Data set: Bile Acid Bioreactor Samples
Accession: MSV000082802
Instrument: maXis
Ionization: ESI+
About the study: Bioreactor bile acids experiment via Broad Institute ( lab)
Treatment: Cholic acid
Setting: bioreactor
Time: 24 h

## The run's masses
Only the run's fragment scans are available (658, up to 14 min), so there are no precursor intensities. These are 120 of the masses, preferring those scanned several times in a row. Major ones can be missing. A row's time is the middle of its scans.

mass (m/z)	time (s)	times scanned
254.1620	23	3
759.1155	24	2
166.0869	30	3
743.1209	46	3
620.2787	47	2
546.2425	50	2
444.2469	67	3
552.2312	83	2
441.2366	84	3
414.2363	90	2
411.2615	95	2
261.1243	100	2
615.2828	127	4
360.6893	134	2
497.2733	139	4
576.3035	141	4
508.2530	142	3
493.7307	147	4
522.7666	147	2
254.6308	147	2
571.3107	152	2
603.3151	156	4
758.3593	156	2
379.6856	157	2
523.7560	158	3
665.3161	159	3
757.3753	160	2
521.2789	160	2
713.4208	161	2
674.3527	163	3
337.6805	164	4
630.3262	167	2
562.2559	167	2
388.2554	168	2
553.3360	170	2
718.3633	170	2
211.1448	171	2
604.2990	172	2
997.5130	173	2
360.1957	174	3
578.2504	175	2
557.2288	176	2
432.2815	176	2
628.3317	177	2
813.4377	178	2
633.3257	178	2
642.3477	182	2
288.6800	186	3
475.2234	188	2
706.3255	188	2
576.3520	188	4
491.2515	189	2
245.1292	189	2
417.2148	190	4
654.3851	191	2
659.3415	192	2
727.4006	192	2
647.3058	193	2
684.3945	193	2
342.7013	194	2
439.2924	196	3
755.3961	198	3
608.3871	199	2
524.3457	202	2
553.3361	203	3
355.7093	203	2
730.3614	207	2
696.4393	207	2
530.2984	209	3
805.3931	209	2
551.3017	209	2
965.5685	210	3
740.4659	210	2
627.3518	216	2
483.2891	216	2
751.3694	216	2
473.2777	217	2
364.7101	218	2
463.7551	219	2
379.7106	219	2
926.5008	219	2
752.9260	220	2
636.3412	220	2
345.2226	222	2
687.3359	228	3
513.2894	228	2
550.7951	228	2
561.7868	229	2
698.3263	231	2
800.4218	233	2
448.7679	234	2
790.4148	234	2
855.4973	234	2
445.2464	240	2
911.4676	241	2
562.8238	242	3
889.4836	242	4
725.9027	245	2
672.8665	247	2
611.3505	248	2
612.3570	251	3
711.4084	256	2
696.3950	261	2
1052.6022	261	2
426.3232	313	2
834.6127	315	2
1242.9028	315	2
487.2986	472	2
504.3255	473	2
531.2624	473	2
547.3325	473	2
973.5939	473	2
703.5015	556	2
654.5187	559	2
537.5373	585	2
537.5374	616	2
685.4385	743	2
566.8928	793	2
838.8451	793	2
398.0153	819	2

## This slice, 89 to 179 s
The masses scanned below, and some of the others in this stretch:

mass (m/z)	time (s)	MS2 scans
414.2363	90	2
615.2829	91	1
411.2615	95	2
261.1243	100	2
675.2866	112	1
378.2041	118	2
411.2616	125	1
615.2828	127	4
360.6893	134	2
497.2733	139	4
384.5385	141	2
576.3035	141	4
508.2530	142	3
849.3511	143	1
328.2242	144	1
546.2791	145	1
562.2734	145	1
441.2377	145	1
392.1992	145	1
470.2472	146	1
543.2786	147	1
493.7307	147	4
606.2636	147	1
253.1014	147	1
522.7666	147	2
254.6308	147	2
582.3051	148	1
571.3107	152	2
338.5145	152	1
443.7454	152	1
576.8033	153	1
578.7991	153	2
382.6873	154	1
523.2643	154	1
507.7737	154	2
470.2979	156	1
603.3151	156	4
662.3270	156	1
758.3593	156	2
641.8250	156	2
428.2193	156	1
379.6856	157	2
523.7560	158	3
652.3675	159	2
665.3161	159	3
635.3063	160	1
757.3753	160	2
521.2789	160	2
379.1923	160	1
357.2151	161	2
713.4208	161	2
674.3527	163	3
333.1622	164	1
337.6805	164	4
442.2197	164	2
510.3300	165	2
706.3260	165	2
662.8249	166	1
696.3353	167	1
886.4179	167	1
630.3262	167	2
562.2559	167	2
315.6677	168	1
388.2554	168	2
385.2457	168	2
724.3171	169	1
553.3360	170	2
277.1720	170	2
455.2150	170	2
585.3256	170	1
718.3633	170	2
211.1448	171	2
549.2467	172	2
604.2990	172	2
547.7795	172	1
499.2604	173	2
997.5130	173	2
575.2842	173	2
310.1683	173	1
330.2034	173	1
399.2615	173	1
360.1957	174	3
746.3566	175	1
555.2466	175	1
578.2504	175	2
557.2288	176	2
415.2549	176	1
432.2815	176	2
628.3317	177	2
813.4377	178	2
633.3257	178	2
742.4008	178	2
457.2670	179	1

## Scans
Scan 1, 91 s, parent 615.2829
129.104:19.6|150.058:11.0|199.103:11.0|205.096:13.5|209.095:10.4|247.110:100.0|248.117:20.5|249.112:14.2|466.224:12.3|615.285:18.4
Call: Likely formula C26H42N6O9S ([M+H]+, ion C26H43N6O9S+). Likely class: Polypeptides. This scan alone may not settle the call.
Possible structures for C26H42N6O9S [M+H]+ (probability):
CSCCC(NC(=O)C1CCCN1C(=O)C(CCC(=O)O)NC(=O)C(CCCCN)NC(=O)C1CCC(=O)N1)C(=O)O (in silico) 16%
not listed 84%
Peak assignments:
129.104: C6H13N2O+
150.058: C5H12NO2S+
205.096: C11H13N2O2+
615.285: precursor

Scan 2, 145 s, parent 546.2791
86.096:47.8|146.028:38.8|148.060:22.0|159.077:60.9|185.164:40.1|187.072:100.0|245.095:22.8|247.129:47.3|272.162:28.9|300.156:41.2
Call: Likely formula C23H39N5O10 ([M+H]+, ion C23H40N5O10+).
Peak assignments:
86.096: C5H12N+
159.077: C6H11N2O3+
185.164: C10H21N2O+
187.072: C7H11N2O4+
247.129: C10H19N2O5+

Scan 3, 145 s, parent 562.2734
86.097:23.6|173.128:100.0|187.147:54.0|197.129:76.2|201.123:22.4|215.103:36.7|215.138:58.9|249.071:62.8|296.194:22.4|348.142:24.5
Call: Likely formula C23H39N5O11 ([M+H]+, ion C23H40N5O11+).
Peak assignments:
86.097: C5H12N+
173.128: C8H17N2O2+
187.147: C14H19+
197.129: C10H17N2O2+
201.123: C9H17N2O3+
215.103: C9H15N2O4+
215.138: C10H19N2O3+
348.142: C13H22N3O8+

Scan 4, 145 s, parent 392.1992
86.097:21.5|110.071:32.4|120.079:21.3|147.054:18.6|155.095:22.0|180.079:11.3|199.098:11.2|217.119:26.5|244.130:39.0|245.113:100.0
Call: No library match. Formula candidates: C20H30N3O3S+ 0.09. By mass alone: 86.097 C5H12N+.

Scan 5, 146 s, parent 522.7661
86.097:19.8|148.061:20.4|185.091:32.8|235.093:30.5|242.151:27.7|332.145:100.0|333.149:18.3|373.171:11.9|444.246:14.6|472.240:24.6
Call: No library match. No formula scored well. By mass alone: 86.097 C5H12N+.

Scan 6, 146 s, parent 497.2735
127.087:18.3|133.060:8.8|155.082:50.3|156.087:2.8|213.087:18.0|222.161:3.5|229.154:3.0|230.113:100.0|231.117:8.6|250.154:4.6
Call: [M+H]+ of C22H36N6O7; a weak lead is CCC(C)C(NC(=O)C1CCCN1C(=O)CN)C(=O)N1CCCC1C(=O)NC(CC(N)=O)C(=O)O or something close to it. Likely class: Polypeptides.
Peak assignments:
127.087: C6H11N2O+
133.060: C4H9N2O3+
155.082: C7H11N2O2+
230.113: C9H16N3O4+
250.154: C13H20N3O2+

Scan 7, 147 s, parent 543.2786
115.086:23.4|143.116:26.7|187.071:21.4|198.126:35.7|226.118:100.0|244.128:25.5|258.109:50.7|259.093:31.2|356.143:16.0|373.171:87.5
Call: Likely formula C23H38N6O9 ([M+H]+, ion C23H39N6O9+).
Peak assignments:
115.086: C5H11N2O+
226.118: C10H16N3O3+
258.109: C10H16N3O5+

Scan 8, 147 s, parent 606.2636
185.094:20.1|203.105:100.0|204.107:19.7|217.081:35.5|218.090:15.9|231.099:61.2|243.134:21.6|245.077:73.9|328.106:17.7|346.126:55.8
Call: Likely formula C24H39N5O13 ([M+H]+, ion C24H40N5O13+).
Possible structures for C24H39N5O13 [M+H]+ (probability):
CCC(C)C(NC(=O)C(CCC(=O)O)NC(=O)C(CC(=O)O)NC(=O)C(CCC(=O)O)NC(=O)C(N)C(C)O)C(=O)O (in silico) 6%
CC(C)CC(NC(=O)C(CCC(=O)O)NC(=O)C(CC(=O)O)NC(=O)C(CCC(=O)O)NC(=O)C(N)C(C)O)C(=O)O (in silico) 4%
not listed 90%
Peak assignments:
217.081: C8H13N2O5+
231.099: C9H15N2O5+
243.134: C11H19N2O4+
245.077: C9H13N2O6+
346.126: C13H20N3O8+

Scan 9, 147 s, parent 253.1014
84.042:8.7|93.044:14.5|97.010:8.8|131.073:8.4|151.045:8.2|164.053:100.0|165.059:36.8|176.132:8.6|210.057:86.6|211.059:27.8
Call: Likely formula C12H16N2O2S ([M+H]+, ion C12H17N2O2S+).
Peak assignments:
93.044: C5H5N2+
97.010: C5H5S+
164.053: C9H10NS+
210.057: C10H12NO2S+

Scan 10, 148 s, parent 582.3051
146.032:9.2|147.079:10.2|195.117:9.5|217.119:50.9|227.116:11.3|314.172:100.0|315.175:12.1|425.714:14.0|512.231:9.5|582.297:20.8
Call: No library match. No formula scored well.

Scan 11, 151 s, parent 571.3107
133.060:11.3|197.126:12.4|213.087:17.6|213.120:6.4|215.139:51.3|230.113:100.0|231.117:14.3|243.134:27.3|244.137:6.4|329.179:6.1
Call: Likely formula C25H42N6O9 ([M+H]+, ion C25H43N6O9+). Likely class: Polypeptides.
Possible structures for C25H42N6O9 [M+H]+ (probability):
CCC(C)C(NC(=O)C(N)CCC(=O)O)C(=O)NC(C(=O)N1CCCC1C(=O)NC(CC(N)=O)C(=O)O)C(C)C 49%
not listed 51%
Peak assignments:
133.060: C4H9N2O3+
213.120: C5H17N4O5+
215.139: C10H19N2O3+
230.113: C9H16N3O4+

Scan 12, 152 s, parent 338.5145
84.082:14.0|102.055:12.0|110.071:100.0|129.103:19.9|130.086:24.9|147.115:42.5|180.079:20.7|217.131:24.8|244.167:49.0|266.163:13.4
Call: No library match. No formula scored well. By mass alone: 102.055 C4H8NO2+, 84.082 C5H10N+.

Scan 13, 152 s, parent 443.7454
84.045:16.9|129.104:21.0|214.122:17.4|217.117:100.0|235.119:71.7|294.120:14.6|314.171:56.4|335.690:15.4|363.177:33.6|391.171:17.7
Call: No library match. No formula scored well. By mass alone: 129.104 C6H13N2O+.

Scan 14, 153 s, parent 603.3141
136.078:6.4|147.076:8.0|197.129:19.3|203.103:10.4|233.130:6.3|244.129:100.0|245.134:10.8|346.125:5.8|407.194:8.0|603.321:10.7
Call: Likely CC(C)C(N)C(=O)N1CCCC1C(=O)NC(Cc1ccc(O)cc1)C(=O)N1CCCC1C(=O)NC(CCC(N)=O)C(=O)O or a close isomer (C29H42N6O8, [M+H]+).
Peak assignments:
147.076: C5H11N2O3+
197.129: C10H17N2O2+
244.129: C10H18N3O4+
603.321: precursor

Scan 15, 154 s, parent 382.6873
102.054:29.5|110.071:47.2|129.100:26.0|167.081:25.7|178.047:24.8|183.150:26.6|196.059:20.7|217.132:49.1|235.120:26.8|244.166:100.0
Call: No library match. No formula scored well. By mass alone: 102.054 C4H8NO2+.

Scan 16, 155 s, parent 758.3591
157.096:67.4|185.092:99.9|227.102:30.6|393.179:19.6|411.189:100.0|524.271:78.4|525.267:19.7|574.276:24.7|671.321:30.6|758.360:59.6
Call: Best ion formula, uncertain: C32H52N7O14+.
Peak assignments:
157.096: C7H13N2O2+
185.092: C8H13N2O3+
758.360: precursor

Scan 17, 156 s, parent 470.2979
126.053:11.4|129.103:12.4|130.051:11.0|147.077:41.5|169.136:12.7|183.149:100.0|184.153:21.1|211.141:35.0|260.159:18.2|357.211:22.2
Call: Best ion formula, uncertain: C22H40N5O6+.
Peak assignments:
129.103: C6H13N2O+
130.051: C5H8NO3+
147.077: C5H11N2O3+
183.149: C10H19N2O+
211.141: C6H19N4O4+
260.159: C11H22N3O4+
357.211: C16H29N4O5+

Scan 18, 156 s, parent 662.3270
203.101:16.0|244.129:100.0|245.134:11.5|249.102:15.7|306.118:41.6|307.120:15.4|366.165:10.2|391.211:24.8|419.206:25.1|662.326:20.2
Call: Likely formula C29H43N9O9 ([M+H]+, ion C29H44N9O9+). Likely class: Polypeptides. This scan alone may not settle the call.
Possible structures for C29H43N9O9 [M+H]+ (probability):
CC(C)CC(NC(=O)CNC(=O)C(Cc1cnc[nH]1)NC(=O)C1CCC(=O)N1)C(=O)N1CCCC1C(=O)NC(CCC(N)=O)C(=O)O (in silico) 11%
CCC(C)C(NC(=O)CNC(=O)C(Cc1cnc[nH]1)NC(=O)C1CCC(=O)N1)C(=O)N1CCCC1C(=O)NC(CCC(N)=O)C(=O)O (in silico) 8%
not listed 81%
Peak assignments:
249.102: C16H13N2O+
662.326: precursor

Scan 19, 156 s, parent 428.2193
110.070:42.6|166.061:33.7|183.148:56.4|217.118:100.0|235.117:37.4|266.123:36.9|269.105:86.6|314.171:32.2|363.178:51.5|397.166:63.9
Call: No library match. Formula candidates: C23H30N3O5+ 0.20.

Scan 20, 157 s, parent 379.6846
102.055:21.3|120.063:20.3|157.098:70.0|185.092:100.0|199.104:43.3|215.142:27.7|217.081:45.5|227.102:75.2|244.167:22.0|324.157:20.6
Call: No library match. No formula scored well. By mass alone: 102.055 C4H8NO2+.

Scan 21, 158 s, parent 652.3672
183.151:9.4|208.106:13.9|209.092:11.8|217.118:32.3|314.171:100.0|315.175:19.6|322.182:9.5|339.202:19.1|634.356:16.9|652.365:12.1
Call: Likely formula C30H49N7O9 ([M+H]+, ion C30H50N7O9+). Likely class: Polypeptides.
Possible structures for C30H49N7O9 [M+H]+ (probability):
CC(C)CC(NC(=O)C1CCCN1C(=O)C(N)CCC(N)=O)C(=O)N1CCCC1C(=O)N1CCCC1C(=O)NC(C(=O)O)C(C)O (in silico) 13%
not listed 87%
Peak assignments:
209.092: C10H13N2O3+
634.356: C30H48N7O8+
652.365: precursor

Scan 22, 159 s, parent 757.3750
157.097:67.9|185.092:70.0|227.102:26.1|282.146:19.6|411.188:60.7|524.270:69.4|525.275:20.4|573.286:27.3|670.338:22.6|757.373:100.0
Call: Likely formula C32H52N8O13 ([M+H]+, ion C32H53N8O13+). Likely class: Polypeptides.
Peak assignments:
157.097: C7H13N2O2+
185.092: C8H13N2O3+
670.338: C29H48N7O11+
757.373: precursor

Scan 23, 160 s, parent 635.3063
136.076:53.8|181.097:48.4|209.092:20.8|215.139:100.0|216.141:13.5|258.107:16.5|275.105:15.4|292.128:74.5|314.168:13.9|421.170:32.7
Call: Likely formula C29H42N6O10 ([M+H]+, ion C29H43N6O10+). Likely class: Carboxylic acids and derivatives.
Possible structures for C29H42N6O10 [M+H]+ (probability):
CC(C)C(NC(=O)C1CCCN1C(=O)C(CCC(=O)O)NC(=O)C(CCC(N)=O)NC(=O)C(N)Cc1ccc(O)cc1)C(=O)O (in silico) 23%
not listed 77%
Peak assignments:
136.076: C8H10NO+
181.097: C9H13N2O2+
209.092: C10H13N2O3+
215.139: C10H19N2O3+

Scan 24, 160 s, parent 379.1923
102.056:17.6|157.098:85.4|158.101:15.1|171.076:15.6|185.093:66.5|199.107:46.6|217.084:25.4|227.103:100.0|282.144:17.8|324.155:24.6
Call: Likely formula C16H28N4O5 ([M+Na]+, ion C16H28N4NaO5+). Another ion of the same compound would help confirm this.
Peak assignments:
102.056: C4H8NO2+

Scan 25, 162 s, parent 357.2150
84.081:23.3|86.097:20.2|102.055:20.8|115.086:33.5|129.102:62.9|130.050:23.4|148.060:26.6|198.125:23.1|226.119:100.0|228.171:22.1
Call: Likely formula C16H28N4O5 ([M+H]+, ion C16H29N4O5+).
Possible structures for C16H28N4O5 [M+H]+ (probability):
Pro-Gln-Ile, CCC(C)C(NC(=O)C(CCC(N)=O)NC(=O)C1CCCN1)C(=O)O 16%
not listed 84%
Peak assignments:
84.081: C5H10N+
86.097: C5H12N+
102.055: C4H8NO2+
115.086: C5H11N2O+
129.102: C6H13N2O+
130.050: C5H8NO3+
148.060: C5H10NO4+
198.125: C9H16N3O2+
226.119: C10H16N3O3+
228.171: C11H22N3O2+

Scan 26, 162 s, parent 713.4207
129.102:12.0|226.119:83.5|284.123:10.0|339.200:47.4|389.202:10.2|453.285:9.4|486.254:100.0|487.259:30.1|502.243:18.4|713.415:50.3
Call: Appears at about the same time as scan 25, and together they fit one molecule, C16H28N4O5, as [M+H]+ there and [2M+H]+ here. That would make the ion C32H57N8O10+.
Peak assignments:
129.102: C6H13N2O+
226.119: C10H16N3O3+
502.243: C22H36N3O10+
713.415: precursor

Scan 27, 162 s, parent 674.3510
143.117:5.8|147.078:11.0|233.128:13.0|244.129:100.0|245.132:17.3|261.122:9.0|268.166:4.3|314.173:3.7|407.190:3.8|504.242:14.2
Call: Elutes with scan 21, and together they fit one molecule, C30H49N7O9, as [M+H]+ there and [M+Na]+ here. Without that clue: Likely formula C32H47N7O9 ([M+H]+, ion C32H48N7O9+).
Possible structures for C32H47N7O9 [M+H]+ (probability):
CC(N)C(=O)NC(C(=O)N1CCCC1C(=O)NC(Cc1ccc(O)cc1)C(=O)N1CCCC1C(=O)NC(CCC(N)=O)C(=O)O)C(C)C 51%
not listed 49%
Peak assignments:
143.117: C7H15N2O+
147.078: C5H11N2O3+
233.128: C13H17N2O2+
268.166: C13H22N3O3+

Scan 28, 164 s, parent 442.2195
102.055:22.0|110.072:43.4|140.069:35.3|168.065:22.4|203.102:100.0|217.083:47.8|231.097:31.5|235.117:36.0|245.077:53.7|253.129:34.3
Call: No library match. Formula candidates: C20H32N3O8+ 0.09. By mass alone: 102.055 C4H8NO2+.

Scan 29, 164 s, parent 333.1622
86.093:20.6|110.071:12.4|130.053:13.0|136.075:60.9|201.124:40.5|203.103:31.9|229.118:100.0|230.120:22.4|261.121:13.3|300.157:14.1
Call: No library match. No formula scored well.

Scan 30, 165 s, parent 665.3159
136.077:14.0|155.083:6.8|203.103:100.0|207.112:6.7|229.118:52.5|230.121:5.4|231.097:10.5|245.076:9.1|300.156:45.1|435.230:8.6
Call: Likely formula C30H44N6O11 ([M+H]+, ion C30H45N6O11+). Likely class: Polypeptides.
Possible structures for C30H44N6O11 [M+H]+ (probability):
CC(C)CC(N)C(=O)NC(CC(=O)O)C(=O)NC(C)C(=O)NC(Cc1ccc(O)cc1)C(=O)N1CCCC1C(=O)NC(CO)C(=O)O (in silico) 10%
not listed 90%
Peak assignments:
136.077: C8H10NO+
155.083: C7H11N2O2+
207.112: C11H15N2O2+
300.156: C13H22N3O5+

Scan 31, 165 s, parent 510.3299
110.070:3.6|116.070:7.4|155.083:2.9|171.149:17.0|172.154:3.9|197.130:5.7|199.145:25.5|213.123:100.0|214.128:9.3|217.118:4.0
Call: Likely CC(C)C(N)C(=O)NC(C(=O)NC(C(=O)N1CCCC1C(=O)N1CCCC1C(=O)O)C(C)C)C(C)C or a close isomer (C25H43N5O6, [M+H]+). Likely class: Polypeptides.
Peak assignments:
116.070: C5H10NO2+
171.149: C9H19N2O+
199.145: C10H19N2O2+
213.123: C10H17N2O3+

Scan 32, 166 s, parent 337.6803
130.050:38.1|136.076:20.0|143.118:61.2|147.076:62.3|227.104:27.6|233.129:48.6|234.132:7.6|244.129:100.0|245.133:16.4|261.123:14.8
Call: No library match. No formula scored well.

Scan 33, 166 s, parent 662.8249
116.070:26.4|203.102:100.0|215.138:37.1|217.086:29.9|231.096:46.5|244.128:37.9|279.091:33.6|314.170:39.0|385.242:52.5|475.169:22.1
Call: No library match. No formula scored well. By mass alone: 116.070 C5H10NO2+.

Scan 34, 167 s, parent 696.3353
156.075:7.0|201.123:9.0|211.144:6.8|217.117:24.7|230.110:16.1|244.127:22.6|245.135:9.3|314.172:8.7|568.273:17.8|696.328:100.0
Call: Likely formula C32H47N7O9 ([M+Na]+, ion C32H47N7NaO9+). Another ion of the same compound would help confirm this.

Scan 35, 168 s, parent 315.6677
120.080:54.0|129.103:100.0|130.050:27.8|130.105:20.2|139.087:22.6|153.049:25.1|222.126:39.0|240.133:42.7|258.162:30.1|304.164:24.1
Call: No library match. No formula scored well.

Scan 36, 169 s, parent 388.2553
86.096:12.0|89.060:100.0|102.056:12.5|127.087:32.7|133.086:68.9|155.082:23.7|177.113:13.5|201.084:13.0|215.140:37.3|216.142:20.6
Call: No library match. No formula scored well. By mass alone: 102.056 C4H8NO2+, 89.060 C4H9O2+, 86.096 C5H12N+.

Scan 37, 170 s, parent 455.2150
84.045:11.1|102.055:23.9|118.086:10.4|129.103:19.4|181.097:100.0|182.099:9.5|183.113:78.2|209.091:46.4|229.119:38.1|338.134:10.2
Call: Ion formula C20H31N4O8+; adduct and structure open.
Peak assignments:
84.045: C4H6NO+
102.055: C4H8NO2+
118.086: C5H12NO2+
129.103: C6H13N2O+
181.097: C9H13N2O2+
183.113: C9H15N2O2+
209.091: C10H13N2O3+
229.119: C10H17N2O4+
338.134: C15H20N3O6+

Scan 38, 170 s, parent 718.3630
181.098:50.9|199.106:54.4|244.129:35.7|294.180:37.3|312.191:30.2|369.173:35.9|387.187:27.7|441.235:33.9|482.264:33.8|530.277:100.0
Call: Likely formula C30H51N7O13 ([M+H]+, ion C30H52N7O13+). Likely class: Polypeptides.
Peak assignments:
181.098: C9H13N2O2+

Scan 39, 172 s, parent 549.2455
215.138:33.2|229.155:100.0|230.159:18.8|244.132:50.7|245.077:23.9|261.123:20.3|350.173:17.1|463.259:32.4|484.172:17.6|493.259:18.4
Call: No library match. No formula scored well.

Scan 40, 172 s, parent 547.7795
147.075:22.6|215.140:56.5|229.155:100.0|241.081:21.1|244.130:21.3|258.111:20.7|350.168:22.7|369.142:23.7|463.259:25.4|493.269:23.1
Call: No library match. No formula scored well.

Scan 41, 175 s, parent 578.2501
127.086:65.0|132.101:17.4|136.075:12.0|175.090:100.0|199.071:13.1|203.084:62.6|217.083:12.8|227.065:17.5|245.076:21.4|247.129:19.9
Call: Likely formula C23H39N5O10S ([M+H]+, ion C23H40N5O10S+).
Peak assignments:
127.086: C6H11N2O+
132.101: C6H14NO2+
136.075: C8H10NO+
175.090: C7H15N2OS+
199.071: C8H11N2O4+
217.083: C8H13N2O5+
247.129: C10H19N2O5+

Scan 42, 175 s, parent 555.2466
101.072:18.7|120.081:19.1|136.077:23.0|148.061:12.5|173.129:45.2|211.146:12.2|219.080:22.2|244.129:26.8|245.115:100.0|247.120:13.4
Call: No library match. No formula scored well. By mass alone: 101.072 C4H9N2O+.

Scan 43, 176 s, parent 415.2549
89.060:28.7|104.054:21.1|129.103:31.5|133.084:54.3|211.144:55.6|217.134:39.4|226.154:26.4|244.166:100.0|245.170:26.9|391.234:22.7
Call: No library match. No formula scored well. By mass alone: 89.060 C4H9O2+.

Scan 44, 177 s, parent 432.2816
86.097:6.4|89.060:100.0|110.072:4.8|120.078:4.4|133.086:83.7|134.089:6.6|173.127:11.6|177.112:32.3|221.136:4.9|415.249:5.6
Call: Likely Nonaethylene glycol, OCCOCCOCCOCCOCCOCCOCCOCCOCCO (C18H38O10, [M+NH4]+). Likely class: Organooxygen compounds.
Possible structures for C18H38O10 [M+NH4]+ (probability):
Nonaethylene glycol, OCCOCCOCCOCCOCCOCCOCCOCCOCCO 84%
not listed 16%
Peak assignments:
89.060: C4H9O2+
133.086: C6H13O3+
177.112: C8H17O4+
221.136: C10H21O5+
415.249: C18H39O10+

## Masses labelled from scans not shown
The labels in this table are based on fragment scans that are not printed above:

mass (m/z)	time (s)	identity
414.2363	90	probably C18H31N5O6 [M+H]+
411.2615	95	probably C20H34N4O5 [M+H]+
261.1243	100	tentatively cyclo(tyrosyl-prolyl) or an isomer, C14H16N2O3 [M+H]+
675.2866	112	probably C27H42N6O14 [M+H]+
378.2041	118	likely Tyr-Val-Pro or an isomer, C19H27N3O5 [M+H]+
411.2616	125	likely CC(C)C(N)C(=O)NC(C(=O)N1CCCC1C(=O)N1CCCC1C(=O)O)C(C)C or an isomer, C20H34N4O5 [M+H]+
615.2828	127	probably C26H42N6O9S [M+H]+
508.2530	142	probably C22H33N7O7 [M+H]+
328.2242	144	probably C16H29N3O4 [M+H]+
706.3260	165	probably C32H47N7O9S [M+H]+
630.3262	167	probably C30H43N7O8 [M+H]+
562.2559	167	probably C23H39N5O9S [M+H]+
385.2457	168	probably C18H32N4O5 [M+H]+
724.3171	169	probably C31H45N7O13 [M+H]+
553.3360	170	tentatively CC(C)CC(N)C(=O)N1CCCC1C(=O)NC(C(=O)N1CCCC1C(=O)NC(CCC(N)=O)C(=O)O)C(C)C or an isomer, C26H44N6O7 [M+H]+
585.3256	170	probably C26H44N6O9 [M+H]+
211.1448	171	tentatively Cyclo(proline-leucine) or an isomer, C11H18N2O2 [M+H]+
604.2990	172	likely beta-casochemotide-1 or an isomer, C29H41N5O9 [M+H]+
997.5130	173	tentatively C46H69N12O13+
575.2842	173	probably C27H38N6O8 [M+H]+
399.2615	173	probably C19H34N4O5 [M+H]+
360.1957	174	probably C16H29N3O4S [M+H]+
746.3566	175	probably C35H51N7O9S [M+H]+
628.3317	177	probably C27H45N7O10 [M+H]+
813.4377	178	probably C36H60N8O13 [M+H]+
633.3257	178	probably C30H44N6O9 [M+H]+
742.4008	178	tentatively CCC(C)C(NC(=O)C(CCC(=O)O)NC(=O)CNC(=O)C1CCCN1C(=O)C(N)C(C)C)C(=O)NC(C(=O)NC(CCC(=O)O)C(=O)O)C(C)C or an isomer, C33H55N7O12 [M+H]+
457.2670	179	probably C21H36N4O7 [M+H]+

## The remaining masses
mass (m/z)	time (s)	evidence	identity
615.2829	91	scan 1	probably C26H42N6O9S [M+H]+
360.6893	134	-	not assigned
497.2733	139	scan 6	tentatively CCC(C)C(NC(=O)C1CCCN1C(=O)CN)C(=O)N1CCCC1C(=O)NC(CC(N)=O)C(=O)O or an isomer, C22H36N6O7 [M+H]+
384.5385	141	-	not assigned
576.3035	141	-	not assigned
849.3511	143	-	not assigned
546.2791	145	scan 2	probably C23H39N5O10 [M+H]+
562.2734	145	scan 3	probably C23H39N5O11 [M+H]+
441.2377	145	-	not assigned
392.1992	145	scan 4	not assigned
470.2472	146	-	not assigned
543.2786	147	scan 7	probably C23H38N6O9 [M+H]+
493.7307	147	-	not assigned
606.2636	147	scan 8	probably C24H39N5O13 [M+H]+
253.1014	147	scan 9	probably C12H16N2O2S [M+H]+
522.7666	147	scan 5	not assigned
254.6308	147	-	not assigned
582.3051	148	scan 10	not assigned
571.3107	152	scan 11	probably C25H42N6O9 [M+H]+
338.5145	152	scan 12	not assigned
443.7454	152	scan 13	not assigned
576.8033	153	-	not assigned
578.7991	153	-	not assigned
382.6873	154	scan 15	not assigned
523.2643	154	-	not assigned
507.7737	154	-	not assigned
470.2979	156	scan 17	tentatively C22H40N5O6+
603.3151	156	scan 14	likely CC(C)C(N)C(=O)N1CCCC1C(=O)NC(Cc1ccc(O)cc1)C(=O)N1CCCC1C(=O)NC(CCC(N)=O)C(=O)O or an isomer, C29H42N6O8 [M+H]+
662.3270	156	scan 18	probably C29H43N9O9 [M+H]+
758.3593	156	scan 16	tentatively C32H52N7O14+
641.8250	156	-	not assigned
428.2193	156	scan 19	not assigned
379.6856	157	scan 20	not assigned
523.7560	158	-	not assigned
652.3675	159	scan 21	probably C30H49N7O9 [M+H]+
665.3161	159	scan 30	probably C30H44N6O11 [M+H]+
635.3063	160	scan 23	probably C29H42N6O10 [M+H]+
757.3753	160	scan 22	probably C32H52N8O13 [M+H]+
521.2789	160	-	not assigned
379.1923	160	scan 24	probably C16H28N4O5 [M+Na]+
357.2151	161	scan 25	probably C16H28N4O5 [M+H]+
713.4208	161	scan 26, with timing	probably [2M+H]+ of the molecule that gives 357.2151 (C16H28N4O5)
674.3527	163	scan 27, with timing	probably C32H47N7O9 [M+H]+, though it may just be [M+Na]+ of the molecule that gives 652.3675 (C30H49N7O9)
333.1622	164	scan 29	not assigned
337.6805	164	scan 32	not assigned
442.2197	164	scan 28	not assigned
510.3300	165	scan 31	likely CC(C)C(N)C(=O)NC(C(=O)NC(C(=O)N1CCCC1C(=O)N1CCCC1C(=O)O)C(C)C)C(C)C or an isomer, C25H43N5O6 [M+H]+
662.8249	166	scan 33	not assigned
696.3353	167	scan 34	probably C32H47N7O9 [M+Na]+
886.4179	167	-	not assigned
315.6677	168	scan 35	not assigned
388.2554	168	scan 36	not assigned
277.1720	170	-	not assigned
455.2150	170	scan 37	C20H31N4O8+
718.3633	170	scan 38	probably C30H51N7O13 [M+H]+
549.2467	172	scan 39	not assigned
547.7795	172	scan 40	not assigned
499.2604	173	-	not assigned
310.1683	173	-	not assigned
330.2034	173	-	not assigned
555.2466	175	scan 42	not assigned
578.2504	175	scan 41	probably C23H39N5O10S [M+H]+
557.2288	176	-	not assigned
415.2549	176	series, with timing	probably [M+H]+ of the molecule that gives 432.2815 (likely Nonaethylene glycol), usually a lab contaminant
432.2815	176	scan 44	likely Nonaethylene glycol, C18H38O10 [M+NH4]+, usually a lab contaminant

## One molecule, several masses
- At 161 s, 2 masses probably come from one molecule, C16H28N4O5: 357.2151 [M+H]+ and 713.4208 [2M+H]+.
- At 176 s, 2 masses probably come from one molecule, likely Nonaethylene glycol (C18H38O10), usually a lab contaminant: 432.2815 [M+NH4]+ and 415.2549 [M+H]+.